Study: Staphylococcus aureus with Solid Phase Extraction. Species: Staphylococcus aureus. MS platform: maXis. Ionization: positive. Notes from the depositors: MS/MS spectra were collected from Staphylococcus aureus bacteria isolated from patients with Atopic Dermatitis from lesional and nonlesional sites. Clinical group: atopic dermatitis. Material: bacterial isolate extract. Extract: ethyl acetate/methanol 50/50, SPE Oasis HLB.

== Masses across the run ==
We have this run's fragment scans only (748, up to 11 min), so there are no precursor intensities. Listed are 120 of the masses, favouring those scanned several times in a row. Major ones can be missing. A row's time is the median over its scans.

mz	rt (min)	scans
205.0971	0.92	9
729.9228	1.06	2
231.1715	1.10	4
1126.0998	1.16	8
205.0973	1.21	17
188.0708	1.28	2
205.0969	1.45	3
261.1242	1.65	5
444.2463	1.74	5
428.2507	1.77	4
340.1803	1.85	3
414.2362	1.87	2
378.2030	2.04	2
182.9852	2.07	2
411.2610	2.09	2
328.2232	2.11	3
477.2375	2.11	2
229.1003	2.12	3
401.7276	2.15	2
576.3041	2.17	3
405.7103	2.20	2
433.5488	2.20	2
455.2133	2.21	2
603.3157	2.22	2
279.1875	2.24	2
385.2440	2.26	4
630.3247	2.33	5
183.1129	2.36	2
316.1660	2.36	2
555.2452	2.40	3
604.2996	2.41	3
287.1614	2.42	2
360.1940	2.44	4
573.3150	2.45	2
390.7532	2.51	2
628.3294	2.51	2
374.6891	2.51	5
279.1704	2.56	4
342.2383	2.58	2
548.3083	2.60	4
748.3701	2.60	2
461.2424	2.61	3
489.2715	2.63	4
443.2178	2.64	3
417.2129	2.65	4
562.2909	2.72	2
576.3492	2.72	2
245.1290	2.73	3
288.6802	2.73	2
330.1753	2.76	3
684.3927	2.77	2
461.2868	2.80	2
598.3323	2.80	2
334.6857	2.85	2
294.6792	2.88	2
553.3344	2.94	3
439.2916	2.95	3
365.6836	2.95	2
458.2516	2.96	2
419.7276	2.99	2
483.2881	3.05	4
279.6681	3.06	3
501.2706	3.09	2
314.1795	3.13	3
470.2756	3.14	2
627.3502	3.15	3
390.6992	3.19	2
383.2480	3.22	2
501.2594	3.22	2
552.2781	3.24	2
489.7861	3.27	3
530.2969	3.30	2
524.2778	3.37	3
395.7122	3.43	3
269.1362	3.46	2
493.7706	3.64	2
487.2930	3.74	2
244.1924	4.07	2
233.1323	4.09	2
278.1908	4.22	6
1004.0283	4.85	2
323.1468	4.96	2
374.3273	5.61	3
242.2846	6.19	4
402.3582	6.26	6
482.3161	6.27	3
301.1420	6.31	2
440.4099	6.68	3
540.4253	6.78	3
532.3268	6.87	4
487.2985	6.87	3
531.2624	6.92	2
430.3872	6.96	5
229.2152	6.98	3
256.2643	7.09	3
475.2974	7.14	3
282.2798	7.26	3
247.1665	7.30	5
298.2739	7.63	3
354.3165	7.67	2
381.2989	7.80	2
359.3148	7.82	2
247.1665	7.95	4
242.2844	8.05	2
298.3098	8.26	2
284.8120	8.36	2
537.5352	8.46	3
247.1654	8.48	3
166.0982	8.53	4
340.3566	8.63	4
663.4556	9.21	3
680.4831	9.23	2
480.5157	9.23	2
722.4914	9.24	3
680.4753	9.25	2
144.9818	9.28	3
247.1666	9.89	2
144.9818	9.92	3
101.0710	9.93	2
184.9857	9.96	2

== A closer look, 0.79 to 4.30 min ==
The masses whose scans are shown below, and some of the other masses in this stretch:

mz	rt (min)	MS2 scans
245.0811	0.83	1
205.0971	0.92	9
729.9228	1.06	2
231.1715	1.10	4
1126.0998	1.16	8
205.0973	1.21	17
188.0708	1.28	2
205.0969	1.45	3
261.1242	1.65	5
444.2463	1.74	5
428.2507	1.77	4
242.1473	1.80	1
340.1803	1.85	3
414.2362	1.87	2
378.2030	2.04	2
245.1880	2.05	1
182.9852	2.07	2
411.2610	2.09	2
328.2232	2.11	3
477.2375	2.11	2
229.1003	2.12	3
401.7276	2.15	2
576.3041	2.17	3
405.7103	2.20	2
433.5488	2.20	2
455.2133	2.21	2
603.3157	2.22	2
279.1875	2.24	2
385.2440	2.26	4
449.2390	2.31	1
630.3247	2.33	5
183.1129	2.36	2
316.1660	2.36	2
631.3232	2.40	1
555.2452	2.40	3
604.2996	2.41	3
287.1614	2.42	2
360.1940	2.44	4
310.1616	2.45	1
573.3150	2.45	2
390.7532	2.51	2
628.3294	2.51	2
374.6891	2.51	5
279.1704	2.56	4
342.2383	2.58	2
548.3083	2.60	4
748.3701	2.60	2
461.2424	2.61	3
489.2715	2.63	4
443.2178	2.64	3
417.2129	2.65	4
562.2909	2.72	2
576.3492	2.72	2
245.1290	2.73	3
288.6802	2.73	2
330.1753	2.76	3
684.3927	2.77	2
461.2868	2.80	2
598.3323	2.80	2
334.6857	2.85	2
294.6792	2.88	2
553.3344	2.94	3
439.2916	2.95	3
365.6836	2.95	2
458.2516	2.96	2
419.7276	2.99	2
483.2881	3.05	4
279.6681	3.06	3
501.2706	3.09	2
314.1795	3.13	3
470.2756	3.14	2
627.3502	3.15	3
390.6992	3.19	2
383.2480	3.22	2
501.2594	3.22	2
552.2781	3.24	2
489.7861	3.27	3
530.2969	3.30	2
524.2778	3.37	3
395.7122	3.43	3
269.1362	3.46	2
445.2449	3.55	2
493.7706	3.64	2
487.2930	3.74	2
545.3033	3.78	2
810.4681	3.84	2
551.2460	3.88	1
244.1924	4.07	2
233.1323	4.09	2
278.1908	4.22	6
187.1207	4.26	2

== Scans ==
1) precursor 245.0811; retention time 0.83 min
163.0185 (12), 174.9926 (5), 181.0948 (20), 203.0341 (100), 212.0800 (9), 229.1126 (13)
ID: Mass differences fit C3H6 to 203.0341. Candidate ion formulas, none certain: C14H13O4+, score 0.76. If right, neutral C14H12O4, [M+H]+.

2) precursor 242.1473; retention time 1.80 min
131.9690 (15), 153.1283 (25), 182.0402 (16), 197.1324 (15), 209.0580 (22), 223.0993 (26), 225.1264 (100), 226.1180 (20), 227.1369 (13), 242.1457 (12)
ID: Best ion formula, uncertain: C11H20N3O3+. A better scan would help confirm this. Some main peaks are unassigned, so the spectrum may be mixed.

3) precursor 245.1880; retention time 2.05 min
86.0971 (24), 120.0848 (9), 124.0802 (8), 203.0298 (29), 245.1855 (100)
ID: Best ion formula, uncertain: C12H25N2O3+. A better scan would help confirm this.

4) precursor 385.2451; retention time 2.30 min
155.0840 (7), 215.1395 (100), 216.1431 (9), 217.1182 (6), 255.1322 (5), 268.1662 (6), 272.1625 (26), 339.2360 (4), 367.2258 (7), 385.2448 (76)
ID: C18H33N4O5+; most likely C18H32N4O5 as [M+H]+. No structure assigned. (p = 0.96).
Possible structures for C18H32N4O5 [M+H]+ (probability):
- CCC(C)C(N)C(=O)NCC(=O)N1CCCC1C(=O)NC(C(=O)O)C(C)C (in silico) (0.07)
- CC(C)CC(N)C(=O)NCC(=O)N1CCCC1C(=O)NC(C(=O)O)C(C)C (in silico) (0.07)
- not listed (0.86)
Fragment ions:
- 155.0840: C12H11+
- 215.1395: C10H19N2O3+
- 217.1182: C9H17N2O4+
- 255.1322: C12H19N2O4+
- 268.1662: C13H22N3O3+
- 385.2448: C18H33N4O5+ (precursor)

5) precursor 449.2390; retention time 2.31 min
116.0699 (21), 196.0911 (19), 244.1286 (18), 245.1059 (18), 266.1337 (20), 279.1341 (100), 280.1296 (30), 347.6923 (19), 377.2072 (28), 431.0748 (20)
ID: Low-mass fragments fit 116.0699 C5H10NO2+.

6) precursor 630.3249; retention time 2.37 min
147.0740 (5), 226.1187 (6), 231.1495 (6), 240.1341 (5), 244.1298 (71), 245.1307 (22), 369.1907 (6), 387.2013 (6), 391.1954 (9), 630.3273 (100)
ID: C30H44N7O8+; most likely C30H43N7O8 as [M+H]+. No structure assigned. (p = 0.93).
Possible structures for C30H43N7O8 [M+H]+ (probability):
- NCCCCC(NC(=O)C1CCC(=O)N1)C(=O)NC(Cc1ccccc1)C(=O)N1CCCC1C(=O)NC(CCC(N)=O)C(=O)O (in silico) (0.22)
- not listed (0.78)
Fragment ions:
- 226.1187: C10H16N3O3+
- 231.1495: C14H19N2O+
- 240.1341: C11H18N3O3+
- 630.3273: C30H44N7O8+ (precursor)

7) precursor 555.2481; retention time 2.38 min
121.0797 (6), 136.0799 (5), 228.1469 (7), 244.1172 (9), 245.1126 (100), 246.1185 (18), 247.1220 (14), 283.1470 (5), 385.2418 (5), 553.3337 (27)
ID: C28H35N4O8+; most likely C28H34N4O8 as [M+H]+. No structure assigned. A better scan would help confirm this. (p = 0.91).
Possible structures for C28H34N4O8 [M+H]+ (probability):
- NC(Cc1ccccc1)C(=O)NC(Cc1ccc(O)cc1)C(=O)N1CCCC1C(=O)NC(CCC(=O)O)C(=O)O (in silico) (0.18)
- not listed (0.82)
Fragment ions:
- 228.1469: C14H18N3+
- 244.1172: C11H18NO5+
- 245.1126: C10H17N2O5+
- 247.1220: C17H15N2+

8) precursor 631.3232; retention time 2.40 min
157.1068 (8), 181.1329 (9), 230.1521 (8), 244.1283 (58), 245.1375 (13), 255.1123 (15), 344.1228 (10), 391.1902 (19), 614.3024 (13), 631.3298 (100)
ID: C30H44N7O8+; most likely C30H43N7O8 as [M+H]+. No structure assigned. (p = 0.86) Likely class: Polypeptides. What was isolated is the M+1 isotope of that ion.

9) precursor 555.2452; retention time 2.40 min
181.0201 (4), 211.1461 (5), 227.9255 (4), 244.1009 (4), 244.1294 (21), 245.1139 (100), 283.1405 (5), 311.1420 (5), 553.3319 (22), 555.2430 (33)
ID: C28H35N4O8+; most likely C28H34N4O8 as [M+H]+. No structure assigned. (p = 0.94).
Possible structures for C28H34N4O8 [M+H]+ (probability):
- NC(Cc1ccccc1)C(=O)NC(Cc1ccc(O)cc1)C(=O)N1CCCC1C(=O)NC(CCC(=O)O)C(=O)O (in silico) (0.20)
- NC(Cc1ccc(O)cc1)C(=O)NC(Cc1ccccc1)C(=O)N1CCCC1C(=O)NC(CCC(=O)O)C(=O)O (in silico) (0.03)
- not listed (0.77)
Fragment ions:
- 211.1461: C16H19+
- 244.1009: C7H18NO8+
- 244.1294: C10H18N3O4+
- 555.2430: C28H35N4O8+ (precursor)

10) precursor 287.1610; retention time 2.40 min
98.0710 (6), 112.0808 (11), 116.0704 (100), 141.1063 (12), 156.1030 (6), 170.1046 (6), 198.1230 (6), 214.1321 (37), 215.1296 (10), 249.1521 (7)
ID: Best ion formula, uncertain: C13H23N2O5+. A better scan would help confirm this. (p = 0.68).
Fragment ions:
- 116.0704: C5H10NO2+
- 156.1030: C8H14NO2+

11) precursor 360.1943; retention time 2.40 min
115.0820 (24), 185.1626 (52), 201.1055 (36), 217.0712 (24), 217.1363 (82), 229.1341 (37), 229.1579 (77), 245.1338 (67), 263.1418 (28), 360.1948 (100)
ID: Best ion formula, uncertain: C19H26N3O4+. A better scan would help confirm this. (p = 0.72).
Possible structures for C19H25N3O4 [M+H]+ (probability):
- Pro-Phe-Pro, O=C(NC(Cc1ccccc1)C(=O)N1CCCC1C(=O)O)C1CCCN1 (0.28)
- Phe-Pro-Pro, NC(Cc1ccccc1)C(=O)N1CCCC1C(=O)N1CCCC1C(=O)O (0.03)
- Pro-Pro-Phe, O=C(O)C(Cc1ccccc1)NC(=O)C1CCCN1C(=O)C1CCCN1 (0.03)
- not listed (0.66)
Fragment ions:
- 185.1626: C10H21N2O+
- 229.1341: C14H17N2O+
- 229.1579: C16H21O+

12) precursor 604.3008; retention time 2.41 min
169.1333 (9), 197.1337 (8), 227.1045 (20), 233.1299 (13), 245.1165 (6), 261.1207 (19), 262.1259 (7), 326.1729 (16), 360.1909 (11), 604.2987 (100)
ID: Best ion formula, uncertain: C29H42N5O9+. A better scan would help confirm this. (p = 0.60).
Possible structures for C29H41N5O9 [M+H]+ (probability):
- beta-casochemotide-1, CC(C)C(NC(=O)C1CCCN1C(=O)C(N)Cc1ccc(O)cc1)C(=O)NC(CCC(=O)O)C(=O)N1CCCC1C(=O)O (0.39)
- not listed (0.61)
Fragment ions:
- 169.1333: C9H17N2O+
- 197.1337: C15H17+
- 227.1045: C15H15O2+
- 245.1165: C15H17O3+
- 604.2987: C29H42N5O9+ (precursor)

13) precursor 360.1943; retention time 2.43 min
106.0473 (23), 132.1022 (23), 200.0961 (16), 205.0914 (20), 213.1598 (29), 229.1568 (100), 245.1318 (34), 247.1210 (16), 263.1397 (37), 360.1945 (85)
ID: Tentatively Pro-Phe-Pro, O=C(NC(Cc1ccccc1)C(=O)N1CCCC1C(=O)O)C1CCCN1 or a related isomer (C19H25N3O4, [M+H]+). A better scan would help confirm this. (p = 0.62).
Fragment ions:
- 132.1022: C6H14NO2+
- 213.1598: C11H21N2O2+
- 229.1568: C16H21O+
- 247.1210: C17H15N2+
- 263.1397: C14H19N2O3+ (C5H7NO lost)
- 360.1945: C19H26N3O4+ (precursor)

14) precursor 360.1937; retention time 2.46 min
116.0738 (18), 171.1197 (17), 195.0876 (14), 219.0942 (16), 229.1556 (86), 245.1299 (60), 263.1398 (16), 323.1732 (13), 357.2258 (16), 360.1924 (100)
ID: Tentatively Pro-Phe-Pro, O=C(NC(Cc1ccccc1)C(=O)N1CCCC1C(=O)O)C1CCCN1 or a related isomer (C19H25N3O4, [M+H]+). (p = 0.65). Likely class: Polypeptides. A better scan would help confirm this.
Fragment ions:
- 245.1299: C14H17N2O2+
- 263.1398: C14H19N2O3+ (C5H7NO lost)
- 360.1924: C19H26N3O4+ (precursor)

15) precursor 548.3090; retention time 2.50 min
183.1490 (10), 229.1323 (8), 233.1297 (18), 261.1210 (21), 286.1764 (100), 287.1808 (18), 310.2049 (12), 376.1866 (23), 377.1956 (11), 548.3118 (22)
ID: C27H42N5O7+; most likely C27H41N5O7 as [M+H]+. No structure assigned. A better scan would help confirm this. (p = 0.89).
Fragment ions:
- 183.1490: C10H19N2O+
- 229.1323: C14H17N2O+
- 377.1956: C21H29O6+

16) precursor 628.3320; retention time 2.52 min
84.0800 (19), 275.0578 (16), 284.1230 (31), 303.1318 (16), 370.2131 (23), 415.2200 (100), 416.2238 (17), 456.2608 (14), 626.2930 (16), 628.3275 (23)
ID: Low-mass fragments fit 84.0800 C5H10N+. Often a marker: 84.0800 (lysine or pipecolate immonium); isomers are possible. Candidate ion formulas, none certain: C31H50NO12+, score 0.12.

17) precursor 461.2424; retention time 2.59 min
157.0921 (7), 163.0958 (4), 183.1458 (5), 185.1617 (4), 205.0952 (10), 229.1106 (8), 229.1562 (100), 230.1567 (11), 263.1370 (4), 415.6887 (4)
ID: C20H37N4O6S+; most likely C20H36N4O6S as [M+H]+. No structure assigned. (p = 0.92).
Possible structures for C20H36N4O6S [M+H]+ (probability):
- CCC(C)C(NC(=O)C1CCCN1C(=O)C(CCSC)NC(=O)C(N)C(C)O)C(=O)O (in silico) (0.13)
- CSCCC(NC(=O)C(N)C(C)O)C(=O)N1CCCC1C(=O)NC(CC(C)C)C(=O)O (in silico) (0.06)
- not listed (0.81)
Fragment ions:
- 205.0952: C11H13N2O2+
- 229.1106: C9H17N4OS+

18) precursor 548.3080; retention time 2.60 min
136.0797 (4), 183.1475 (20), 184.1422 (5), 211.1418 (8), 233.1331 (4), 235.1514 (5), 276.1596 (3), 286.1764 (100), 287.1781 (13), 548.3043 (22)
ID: C27H42N5O7+; most likely C27H41N5O7 as [M+H]+. No structure assigned. (p = 0.94). Likely class: Polypeptides.
Fragment ions:
- 183.1475: C10H19N2O+
- 184.1422: C9H18N3O+
- 235.1514: C11H23O5+
- 548.3043: C27H42N5O7+ (precursor)

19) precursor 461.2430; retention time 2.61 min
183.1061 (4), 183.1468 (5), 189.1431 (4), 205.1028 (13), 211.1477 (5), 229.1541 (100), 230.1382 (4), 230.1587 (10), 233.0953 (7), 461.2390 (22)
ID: C20H37N4O6S+; most likely C20H36N4O6S as [M+H]+. No structure assigned. (p = 0.92). Likely class: Carboxylic acids and derivatives.
Possible structures for C20H36N4O6S [M+H]+ (probability):
- CCC(C)C(NC(=O)C1CCCN1C(=O)C(CCSC)NC(=O)C(N)C(C)O)C(=O)O (in silico) (0.13)
- CSCCC(NC(=O)C(N)C(C)O)C(=O)N1CCCC1C(=O)NC(CC(C)C)C(=O)O (in silico) (0.06)
- not listed (0.81)
Fragment ions:
- 183.1468: C10H19N2O+
- 189.1431: C9H21N2S+
- 211.1477: C16H19+
- 229.1541: C11H21N2O3+
- 230.1382: C11H20NO4+
- 461.2390: C20H37N4O6S+ (precursor)

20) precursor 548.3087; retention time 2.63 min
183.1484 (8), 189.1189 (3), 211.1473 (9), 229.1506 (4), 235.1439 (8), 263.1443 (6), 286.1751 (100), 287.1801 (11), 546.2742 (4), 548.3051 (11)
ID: C27H42N5O7+; most likely C27H41N5O7 as [M+H]+. No structure assigned. (p = 0.97).
Possible structures for C27H41N5O7 [M+H]+ (probability):
- CC(C)CC(NC(=O)C1CCCN1C(=O)C(NC(=O)C(N)Cc1ccc(O)cc1)C(C)C)C(=O)NCC(=O)O (in silico) (0.09)
- CCC(C)C(NC(=O)C1CCCN1C(=O)C(NC(=O)C(N)Cc1ccc(O)cc1)C(C)C)C(=O)NCC(=O)O (in silico) (0.04)
- not listed (0.87)
Fragment ions:
- 183.1484: C10H19N2O+
- 211.1473: C16H19+
- 235.1439: C13H19N2O2+
- 263.1443: C19H19O+
- 286.1751: C13H24N3O4+
- 548.3051: C27H42N5O7+ (precursor)

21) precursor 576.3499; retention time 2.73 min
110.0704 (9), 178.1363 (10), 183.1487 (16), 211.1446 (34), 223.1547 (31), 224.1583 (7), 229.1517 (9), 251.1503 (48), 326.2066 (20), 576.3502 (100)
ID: C28H46N7O6+; most likely C28H45N7O6 as [M+H]+. No structure assigned. (p = 0.99).
Possible structures for C28H45N7O6 [M+H]+ (probability):
- CC(C)CC(NC(=O)C1CCCN1C(=O)C(CC(C)C)NC(=O)C(N)Cc1cnc[nH]1)C(=O)N1CCCC1C(=O)O (0.13)
- CCC(C)C(NC(=O)C1CCCN1C(=O)C(NC(=O)C(N)Cc1cnc[nH]1)C(C)CC)C(=O)N1CCCC1C(=O)O (in silico) (0.04)
- CCC(C)C(NC(=O)C(N)Cc1cnc[nH]1)C(=O)N1CCCC1C(=O)NC(CC(C)C)C(=O)N1CCCC1C(=O)O (in silico) (0.03)
- not listed (0.80)
Fragment ions:
- 110.0704: C5H8N3+
- 183.1487: C10H19N2O+
- 211.1446: C11H19N2O2+
- 576.3502: C28H46N7O6+ (precursor)

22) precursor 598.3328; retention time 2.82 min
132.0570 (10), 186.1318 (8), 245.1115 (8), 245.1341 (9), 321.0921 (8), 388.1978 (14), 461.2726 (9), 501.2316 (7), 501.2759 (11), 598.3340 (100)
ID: C28H45N7NaO6+; most likely C28H45N7O6 as [M+Na]+. No structure assigned. This ion alone may not settle the call. (p = 0.91).
Fragment ions:
- 186.1318: C5H17N5NaO+
- 598.3340: C28H45N7NaO6+ (precursor)

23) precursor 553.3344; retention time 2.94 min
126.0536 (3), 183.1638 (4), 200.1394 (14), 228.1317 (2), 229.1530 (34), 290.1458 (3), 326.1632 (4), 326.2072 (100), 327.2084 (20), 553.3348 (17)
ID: C26H45N6O7+; most likely C26H44N6O7 as [M+H]+. No structure assigned. (p = 0.94).
Fragment ions:
- 200.1394: C9H18N3O2+
- 229.1530: C11H21N2O3+
- 553.3348: C26H45N6O7+ (precursor)

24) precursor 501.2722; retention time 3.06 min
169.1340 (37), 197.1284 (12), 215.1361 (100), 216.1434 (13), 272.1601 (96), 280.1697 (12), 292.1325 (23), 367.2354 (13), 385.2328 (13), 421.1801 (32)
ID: Best ion formula, uncertain: C27H33N8O2+. A better scan would help confirm this. (p = 0.69).
Possible structures for C27H32N8O2 [M+H]+ (probability):
- CCc1nc(N)nc(N)c1-c1ccc(OCCCOc2ccc(-c3c(N)nc(N)nc3CC)cc2)cc1 (0.24)
- not listed (0.76)
Fragment ions:
- 169.1340: C9H17N2O+
- 197.1284: C10H17N2O2+
- 216.1434: C8H18N5O2+
- 272.1601: C13H18N7+
- 280.1697: C19H22NO+

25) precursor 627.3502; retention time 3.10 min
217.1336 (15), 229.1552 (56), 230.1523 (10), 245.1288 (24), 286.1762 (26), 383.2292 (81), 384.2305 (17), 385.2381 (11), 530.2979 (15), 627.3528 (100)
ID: Tentatively Isoleucine, L-prolyl-phenylalanyl-prolylglycyl-prolyl-, CCC(C)C(NC(=O)C1CCCN1C(=O)CNC(=O)C1CCCN1C(=O)C(Cc1ccccc1)NC(=O)C1CCCN1)C(=O)O or a related isomer (C32H46N6O7, [M+H]+). (p = 0.51). Likely class: Polypeptides.
Possible structures for C32H46N6O7 [M+H]+ (probability):
- Isoleucine, L-prolyl-phenylalanyl-prolylglycyl-prolyl-, CCC(C)C(NC(=O)C1CCCN1C(=O)CNC(=O)C1CCCN1C(=O)C(Cc1ccccc1)NC(=O)C1CCCN1)C(=O)O (0.43)
- CC(C)CC(NC(=O)C1CCCN1C(=O)CNC(=O)C1CCCN1C(=O)C(Cc1ccccc1)NC(=O)C1CCCN1)C(=O)O (in silico) (0.03)
- not listed (0.54)
Fragment ions:
- 217.1336: C13H17N2O+
- 229.1552: C11H21N2O3+
- 230.1523: C15H20NO+
- 530.2979: C27H40N5O6+ (C5H7NO lost)
- 627.3528: C32H47N6O7+ (precursor)

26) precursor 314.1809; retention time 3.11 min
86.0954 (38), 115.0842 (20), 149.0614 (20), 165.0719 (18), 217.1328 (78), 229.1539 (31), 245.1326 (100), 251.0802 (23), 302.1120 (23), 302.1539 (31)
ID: Low-mass fragments fit 86.0954 C5H12N+. Often a marker: 86.0954 (leucine or isoleucine immonium); isomers are possible.

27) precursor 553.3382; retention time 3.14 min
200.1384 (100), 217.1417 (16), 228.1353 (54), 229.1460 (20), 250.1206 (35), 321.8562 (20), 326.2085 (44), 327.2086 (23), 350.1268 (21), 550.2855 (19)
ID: Best ion formula, uncertain: C26H45N6O7+. A better scan would help confirm this. (p = 0.71).
Possible structures for C26H44N6O7 [M+H]+ (probability):
- CCC(C)C(NC(=O)C(N)CC(N)=O)C(=O)N1CCCC1C(=O)N1CCCC1C(=O)NC(CC(C)C)C(=O)O (0.23)
- CCC(C)C(NC(=O)C1CCCN1C(=O)C1CCCN1C(=O)C(NC(=O)C(N)CC(N)=O)C(C)CC)C(=O)O (in silico) (0.03)
- not listed (0.74)
Fragment ions:
- 200.1384: C9H18N3O2+
- 250.1206: C17H16NO+

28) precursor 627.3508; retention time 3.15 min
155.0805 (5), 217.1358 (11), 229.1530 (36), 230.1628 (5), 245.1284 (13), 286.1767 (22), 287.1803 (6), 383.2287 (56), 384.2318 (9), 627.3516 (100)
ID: Tentatively Isoleucine, L-prolyl-phenylalanyl-prolylglycyl-prolyl-, CCC(C)C(NC(=O)C1CCCN1C(=O)CNC(=O)C1CCCN1C(=O)C(Cc1ccccc1)NC(=O)C1CCCN1)C(=O)O or a related isomer (C32H46N6O7, [M+H]+). (p = 0.69).
Fragment ions:
- 155.0805: C7H11N2O2+
- 229.1530: C11H21N2O3+
- 245.1284: C14H17N2O2+
- 627.3516: C32H47N6O7+ (precursor)

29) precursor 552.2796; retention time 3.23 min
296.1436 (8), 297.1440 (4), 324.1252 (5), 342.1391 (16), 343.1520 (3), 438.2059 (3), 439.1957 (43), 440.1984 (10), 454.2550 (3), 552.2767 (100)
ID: Tentatively CCC(C)C(NC(=O)C1CCCN1C(=O)C(Cc1ccccc1)NC(=O)C1CCCN1C(=O)CN)C(=O)O or a related isomer (C27H39N5O6, [M+Na]+). A better scan would help confirm this. (p = 0.50).
Possible structures for C27H39N5O6 [M+Na]+ (probability):
- CCC(C)C(NC(=O)C1CCCN1C(=O)C(Cc1ccccc1)NC(=O)C1CCCN1C(=O)CN)C(=O)O (0.39)
- CC(C)CC(NC(=O)C1CCCN1C(=O)C(Cc1ccccc1)NC(=O)C1CCCN1C(=O)CN)C(=O)O (0.09)
- not listed (0.52)
Fragment ions:
- 438.2059: C21H29N5NaO4+
- 552.2767: C27H39N5NaO6+ (precursor)

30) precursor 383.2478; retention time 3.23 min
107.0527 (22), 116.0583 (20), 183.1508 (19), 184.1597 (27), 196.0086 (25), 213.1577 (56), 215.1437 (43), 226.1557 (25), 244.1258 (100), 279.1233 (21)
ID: Unknown.

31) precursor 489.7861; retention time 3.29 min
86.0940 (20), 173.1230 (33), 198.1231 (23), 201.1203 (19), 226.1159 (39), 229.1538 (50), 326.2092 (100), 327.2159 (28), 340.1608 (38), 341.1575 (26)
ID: No annotation.

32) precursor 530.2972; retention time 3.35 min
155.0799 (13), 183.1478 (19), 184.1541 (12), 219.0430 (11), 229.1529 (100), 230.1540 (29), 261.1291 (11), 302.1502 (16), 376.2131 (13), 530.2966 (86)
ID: Comes out with scan 29, and together they fit one molecule, C27H39N5O6, as [M+Na]+ there and [M+H]+ here. From this scan alone: Tentatively CCC(C)C(NC(=O)C1CCCN1C(=O)CNC(=O)C1CCCN1C(=O)C(N)Cc1ccccc1)C(=O)O or a related isomer (C27H39N5O6, [M+H]+). A better scan would help confirm this. (p = 0.51).
Possible structures for C27H39N5O6 [M+H]+ (probability):
- CCC(C)C(NC(=O)C1CCCN1C(=O)CNC(=O)C1CCCN1C(=O)C(N)Cc1ccccc1)C(=O)O (0.29)
- CC(C)CC(NC(=O)C1CCCN1C(=O)CNC(=O)C1CCCN1C(=O)C(N)Cc1ccccc1)C(=O)O (in silico) (0.07)
- CCC(C)C(NC(=O)C1CCCN1C(=O)C(Cc1ccccc1)NC(=O)C1CCCN1C(=O)CN)C(=O)O (0.03)
- not listed (0.61)
Fragment ions:
- 155.0799: C7H11N2O2+
- 183.1478: C10H19N2O+
- 184.1541: C8H18N5+
- 229.1529: C11H21N2O3+
- 261.1291: C19H17O+
- 302.1502: C16H20N3O3+
- 530.2966: C27H40N5O6+ (precursor)

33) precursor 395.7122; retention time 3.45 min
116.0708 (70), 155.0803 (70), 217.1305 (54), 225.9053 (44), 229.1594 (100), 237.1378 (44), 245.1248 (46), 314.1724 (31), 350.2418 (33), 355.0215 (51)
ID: Low-mass fragments fit 116.0708 C5H10NO2+.

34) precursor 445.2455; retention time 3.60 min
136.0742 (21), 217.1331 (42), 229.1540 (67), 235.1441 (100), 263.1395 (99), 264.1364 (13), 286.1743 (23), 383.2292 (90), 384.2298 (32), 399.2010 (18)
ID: Mass differences fit C2H6O to 399.2010.

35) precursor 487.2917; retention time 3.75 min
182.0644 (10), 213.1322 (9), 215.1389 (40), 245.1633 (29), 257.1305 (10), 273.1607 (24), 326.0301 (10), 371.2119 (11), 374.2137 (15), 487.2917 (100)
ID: C26H39N4O5+; most likely C26H38N4O5 as [M+H]+. No structure assigned. A better scan would help confirm this. (p = 0.72).
Fragment ions:
- 213.1322: C9H17N4O2+
- 215.1389: C10H19N2O3+
- 245.1633: C15H21N2O+
- 257.1305: C20H17+
- 273.1607: C16H21N2O2+
- 371.2119: C25H27N2O+
- 374.2137: C25H28NO2+
- 487.2917: C26H39N4O5+ (precursor)

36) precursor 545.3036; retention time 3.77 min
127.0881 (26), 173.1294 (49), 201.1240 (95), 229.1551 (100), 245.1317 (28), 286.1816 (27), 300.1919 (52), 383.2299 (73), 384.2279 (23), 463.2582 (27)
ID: Candidate ion formulas, none certain: C24H46N2NaO10+, score 0.12.

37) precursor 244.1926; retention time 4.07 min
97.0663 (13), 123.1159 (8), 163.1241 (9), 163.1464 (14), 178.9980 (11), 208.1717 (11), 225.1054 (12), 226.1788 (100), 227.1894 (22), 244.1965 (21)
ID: C13H26NO3+; most likely C13H25NO3 as [M+H]+. No structure assigned. (p = 0.87).
Fragment ions:
- 97.0663: C6H9O+
- 123.1159: C9H15+
- 163.1464: C12H19+
- 226.1788: C13H24NO2+ (H2O lost)

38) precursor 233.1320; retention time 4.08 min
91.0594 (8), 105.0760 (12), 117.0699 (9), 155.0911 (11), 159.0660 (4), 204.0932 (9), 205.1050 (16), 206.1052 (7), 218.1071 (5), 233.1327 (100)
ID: Ion formula C18H17+; adduct and structure open. A better scan would help confirm this.

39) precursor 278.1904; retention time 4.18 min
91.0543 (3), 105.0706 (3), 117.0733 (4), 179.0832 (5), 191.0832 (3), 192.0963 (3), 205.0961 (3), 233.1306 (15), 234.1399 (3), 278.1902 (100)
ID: Ion formula C20H24N+; adduct and structure open. A better scan would help confirm this. (p = 0.96).
Fragment ions:
- 91.0543: C7H7+
- 105.0706: C8H9+
- 179.0832: C14H11+ (C6H13N lost)
- 191.0832: C15H11+ (C5H13N lost)
- 233.1306: C18H17+ (C2H7N lost)
- 278.1902: C20H24N+ (precursor)

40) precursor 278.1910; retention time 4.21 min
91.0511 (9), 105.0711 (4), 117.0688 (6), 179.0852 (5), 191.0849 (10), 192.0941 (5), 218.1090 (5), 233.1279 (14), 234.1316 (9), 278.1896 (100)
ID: Best ion formula, uncertain: C20H24N+. A better scan would help confirm this.

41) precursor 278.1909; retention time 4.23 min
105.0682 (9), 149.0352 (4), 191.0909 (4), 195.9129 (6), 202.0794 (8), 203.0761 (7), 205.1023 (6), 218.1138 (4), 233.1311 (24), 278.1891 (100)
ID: Ion formula C20H24N+; adduct and structure open.

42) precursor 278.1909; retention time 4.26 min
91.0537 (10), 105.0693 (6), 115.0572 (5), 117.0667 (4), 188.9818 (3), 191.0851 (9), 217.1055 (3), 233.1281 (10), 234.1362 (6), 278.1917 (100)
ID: Ion formula C20H24N+; adduct and structure open. A better scan would help confirm this.

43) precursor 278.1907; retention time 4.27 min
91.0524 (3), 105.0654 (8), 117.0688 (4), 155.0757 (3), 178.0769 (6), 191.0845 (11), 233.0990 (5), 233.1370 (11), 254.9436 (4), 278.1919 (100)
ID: Ion formula C20H24N+; adduct and structure open.

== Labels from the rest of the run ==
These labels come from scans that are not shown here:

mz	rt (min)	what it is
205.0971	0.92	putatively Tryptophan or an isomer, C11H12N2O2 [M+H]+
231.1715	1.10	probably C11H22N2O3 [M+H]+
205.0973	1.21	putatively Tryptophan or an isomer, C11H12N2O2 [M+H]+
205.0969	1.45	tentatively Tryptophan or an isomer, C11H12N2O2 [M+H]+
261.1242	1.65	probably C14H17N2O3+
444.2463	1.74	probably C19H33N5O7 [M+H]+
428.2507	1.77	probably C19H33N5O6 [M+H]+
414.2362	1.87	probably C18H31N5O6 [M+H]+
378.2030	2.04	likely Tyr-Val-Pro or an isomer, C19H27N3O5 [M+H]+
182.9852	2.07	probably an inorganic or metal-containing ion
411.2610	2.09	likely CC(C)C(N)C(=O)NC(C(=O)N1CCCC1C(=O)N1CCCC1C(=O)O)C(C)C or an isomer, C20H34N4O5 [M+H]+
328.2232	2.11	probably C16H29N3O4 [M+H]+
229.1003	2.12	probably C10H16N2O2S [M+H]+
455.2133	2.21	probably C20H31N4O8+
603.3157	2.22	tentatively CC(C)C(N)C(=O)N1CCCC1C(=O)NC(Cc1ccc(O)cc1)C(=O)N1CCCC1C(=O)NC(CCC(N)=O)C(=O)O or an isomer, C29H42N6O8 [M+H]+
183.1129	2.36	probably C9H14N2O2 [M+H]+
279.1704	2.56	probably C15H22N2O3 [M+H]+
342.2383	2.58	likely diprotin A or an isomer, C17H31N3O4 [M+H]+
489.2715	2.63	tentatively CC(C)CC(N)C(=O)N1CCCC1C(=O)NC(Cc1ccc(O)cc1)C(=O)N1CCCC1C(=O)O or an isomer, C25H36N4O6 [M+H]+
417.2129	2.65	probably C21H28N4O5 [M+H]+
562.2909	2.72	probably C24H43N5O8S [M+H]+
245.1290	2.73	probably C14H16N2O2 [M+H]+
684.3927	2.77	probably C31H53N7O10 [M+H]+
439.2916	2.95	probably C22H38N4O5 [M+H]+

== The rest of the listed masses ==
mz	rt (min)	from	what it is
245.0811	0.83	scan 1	not assigned
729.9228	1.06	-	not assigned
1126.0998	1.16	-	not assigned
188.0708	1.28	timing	probably [M+H-NH3]+ of the molecule that gives 205.0973 (putatively Tryptophan or an isomer)
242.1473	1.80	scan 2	tentatively C11H20N3O3+ (the spectrum may be mixed)
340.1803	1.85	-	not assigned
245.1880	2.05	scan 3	tentatively C12H25N2O3+
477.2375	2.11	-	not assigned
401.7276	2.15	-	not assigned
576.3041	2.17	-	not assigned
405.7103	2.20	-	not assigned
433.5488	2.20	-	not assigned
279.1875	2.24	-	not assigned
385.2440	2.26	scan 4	probably C18H32N4O5 [M+H]+
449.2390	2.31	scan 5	not assigned
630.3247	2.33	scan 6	probably C30H43N7O8 [M+H]+
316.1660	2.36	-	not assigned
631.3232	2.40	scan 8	perhaps an isotope peak of C30H44N7O8+
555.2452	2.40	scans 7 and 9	probably C28H34N4O8 [M+H]+
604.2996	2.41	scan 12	tentatively C29H42N5O9+
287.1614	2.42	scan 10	tentatively C13H23N2O5+
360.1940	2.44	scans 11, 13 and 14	tentatively Pro-Phe-Pro or an isomer, C19H25N3O4 [M+H]+
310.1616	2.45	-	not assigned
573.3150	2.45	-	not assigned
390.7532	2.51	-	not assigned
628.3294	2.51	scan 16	not assigned
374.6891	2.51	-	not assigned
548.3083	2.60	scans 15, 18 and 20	probably C27H41N5O7 [M+H]+
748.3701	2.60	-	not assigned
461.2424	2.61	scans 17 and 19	probably C20H36N4O6S [M+H]+
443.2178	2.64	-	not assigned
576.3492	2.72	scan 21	probably C28H45N7O6 [M+H]+
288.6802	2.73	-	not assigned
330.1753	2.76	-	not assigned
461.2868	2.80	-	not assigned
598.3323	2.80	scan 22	probably C28H45N7O6 [M+Na]+
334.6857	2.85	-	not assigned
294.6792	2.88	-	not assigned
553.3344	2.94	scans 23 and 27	probably C26H44N6O7 [M+H]+
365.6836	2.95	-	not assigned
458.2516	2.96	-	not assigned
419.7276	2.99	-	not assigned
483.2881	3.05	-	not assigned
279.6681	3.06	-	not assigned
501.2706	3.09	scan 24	tentatively C27H33N8O2+
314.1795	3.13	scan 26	not assigned
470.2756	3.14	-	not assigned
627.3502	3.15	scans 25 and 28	tentatively Isoleucine, L-prolyl-phenylalanyl-prolylglycyl-prolyl- or an isomer, C32H46N6O7 [M+H]+
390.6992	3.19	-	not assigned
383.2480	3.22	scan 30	not assigned
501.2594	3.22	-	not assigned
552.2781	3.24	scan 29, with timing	tentatively CCC(C)C(NC(=O)C1CCCN1C(=O)C(Cc1ccccc1)NC(=O)C1CCCN1C(=O)CN)C(=O)O or an isomer, C27H39N5O6 [M+Na]+, though it may just be [M+Na]+ of the molecule that gives 530.2969 (C27H39N5O6)
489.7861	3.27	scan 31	not assigned
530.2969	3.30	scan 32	tentatively CCC(C)C(NC(=O)C1CCCN1C(=O)CNC(=O)C1CCCN1C(=O)C(N)Cc1ccccc1)C(=O)O or an isomer, C27H39N5O6 [M+H]+
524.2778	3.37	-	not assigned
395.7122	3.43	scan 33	not assigned
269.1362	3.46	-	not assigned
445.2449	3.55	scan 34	not assigned
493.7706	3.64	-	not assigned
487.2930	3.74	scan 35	probably C26H38N4O5 [M+H]+
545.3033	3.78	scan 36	not assigned
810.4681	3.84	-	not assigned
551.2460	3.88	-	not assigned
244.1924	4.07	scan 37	probably C13H25NO3 [M+H]+
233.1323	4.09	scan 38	probably C18H17+
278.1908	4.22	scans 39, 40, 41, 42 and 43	probably C20H24N+
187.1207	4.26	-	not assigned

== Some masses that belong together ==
- At 1.21 min, 2 masses probably come from one molecule, putatively Tryptophan or an isomer (C11H12N2O2): 205.0973 [M+H]+ and 188.0708 [M+H-NH3]+.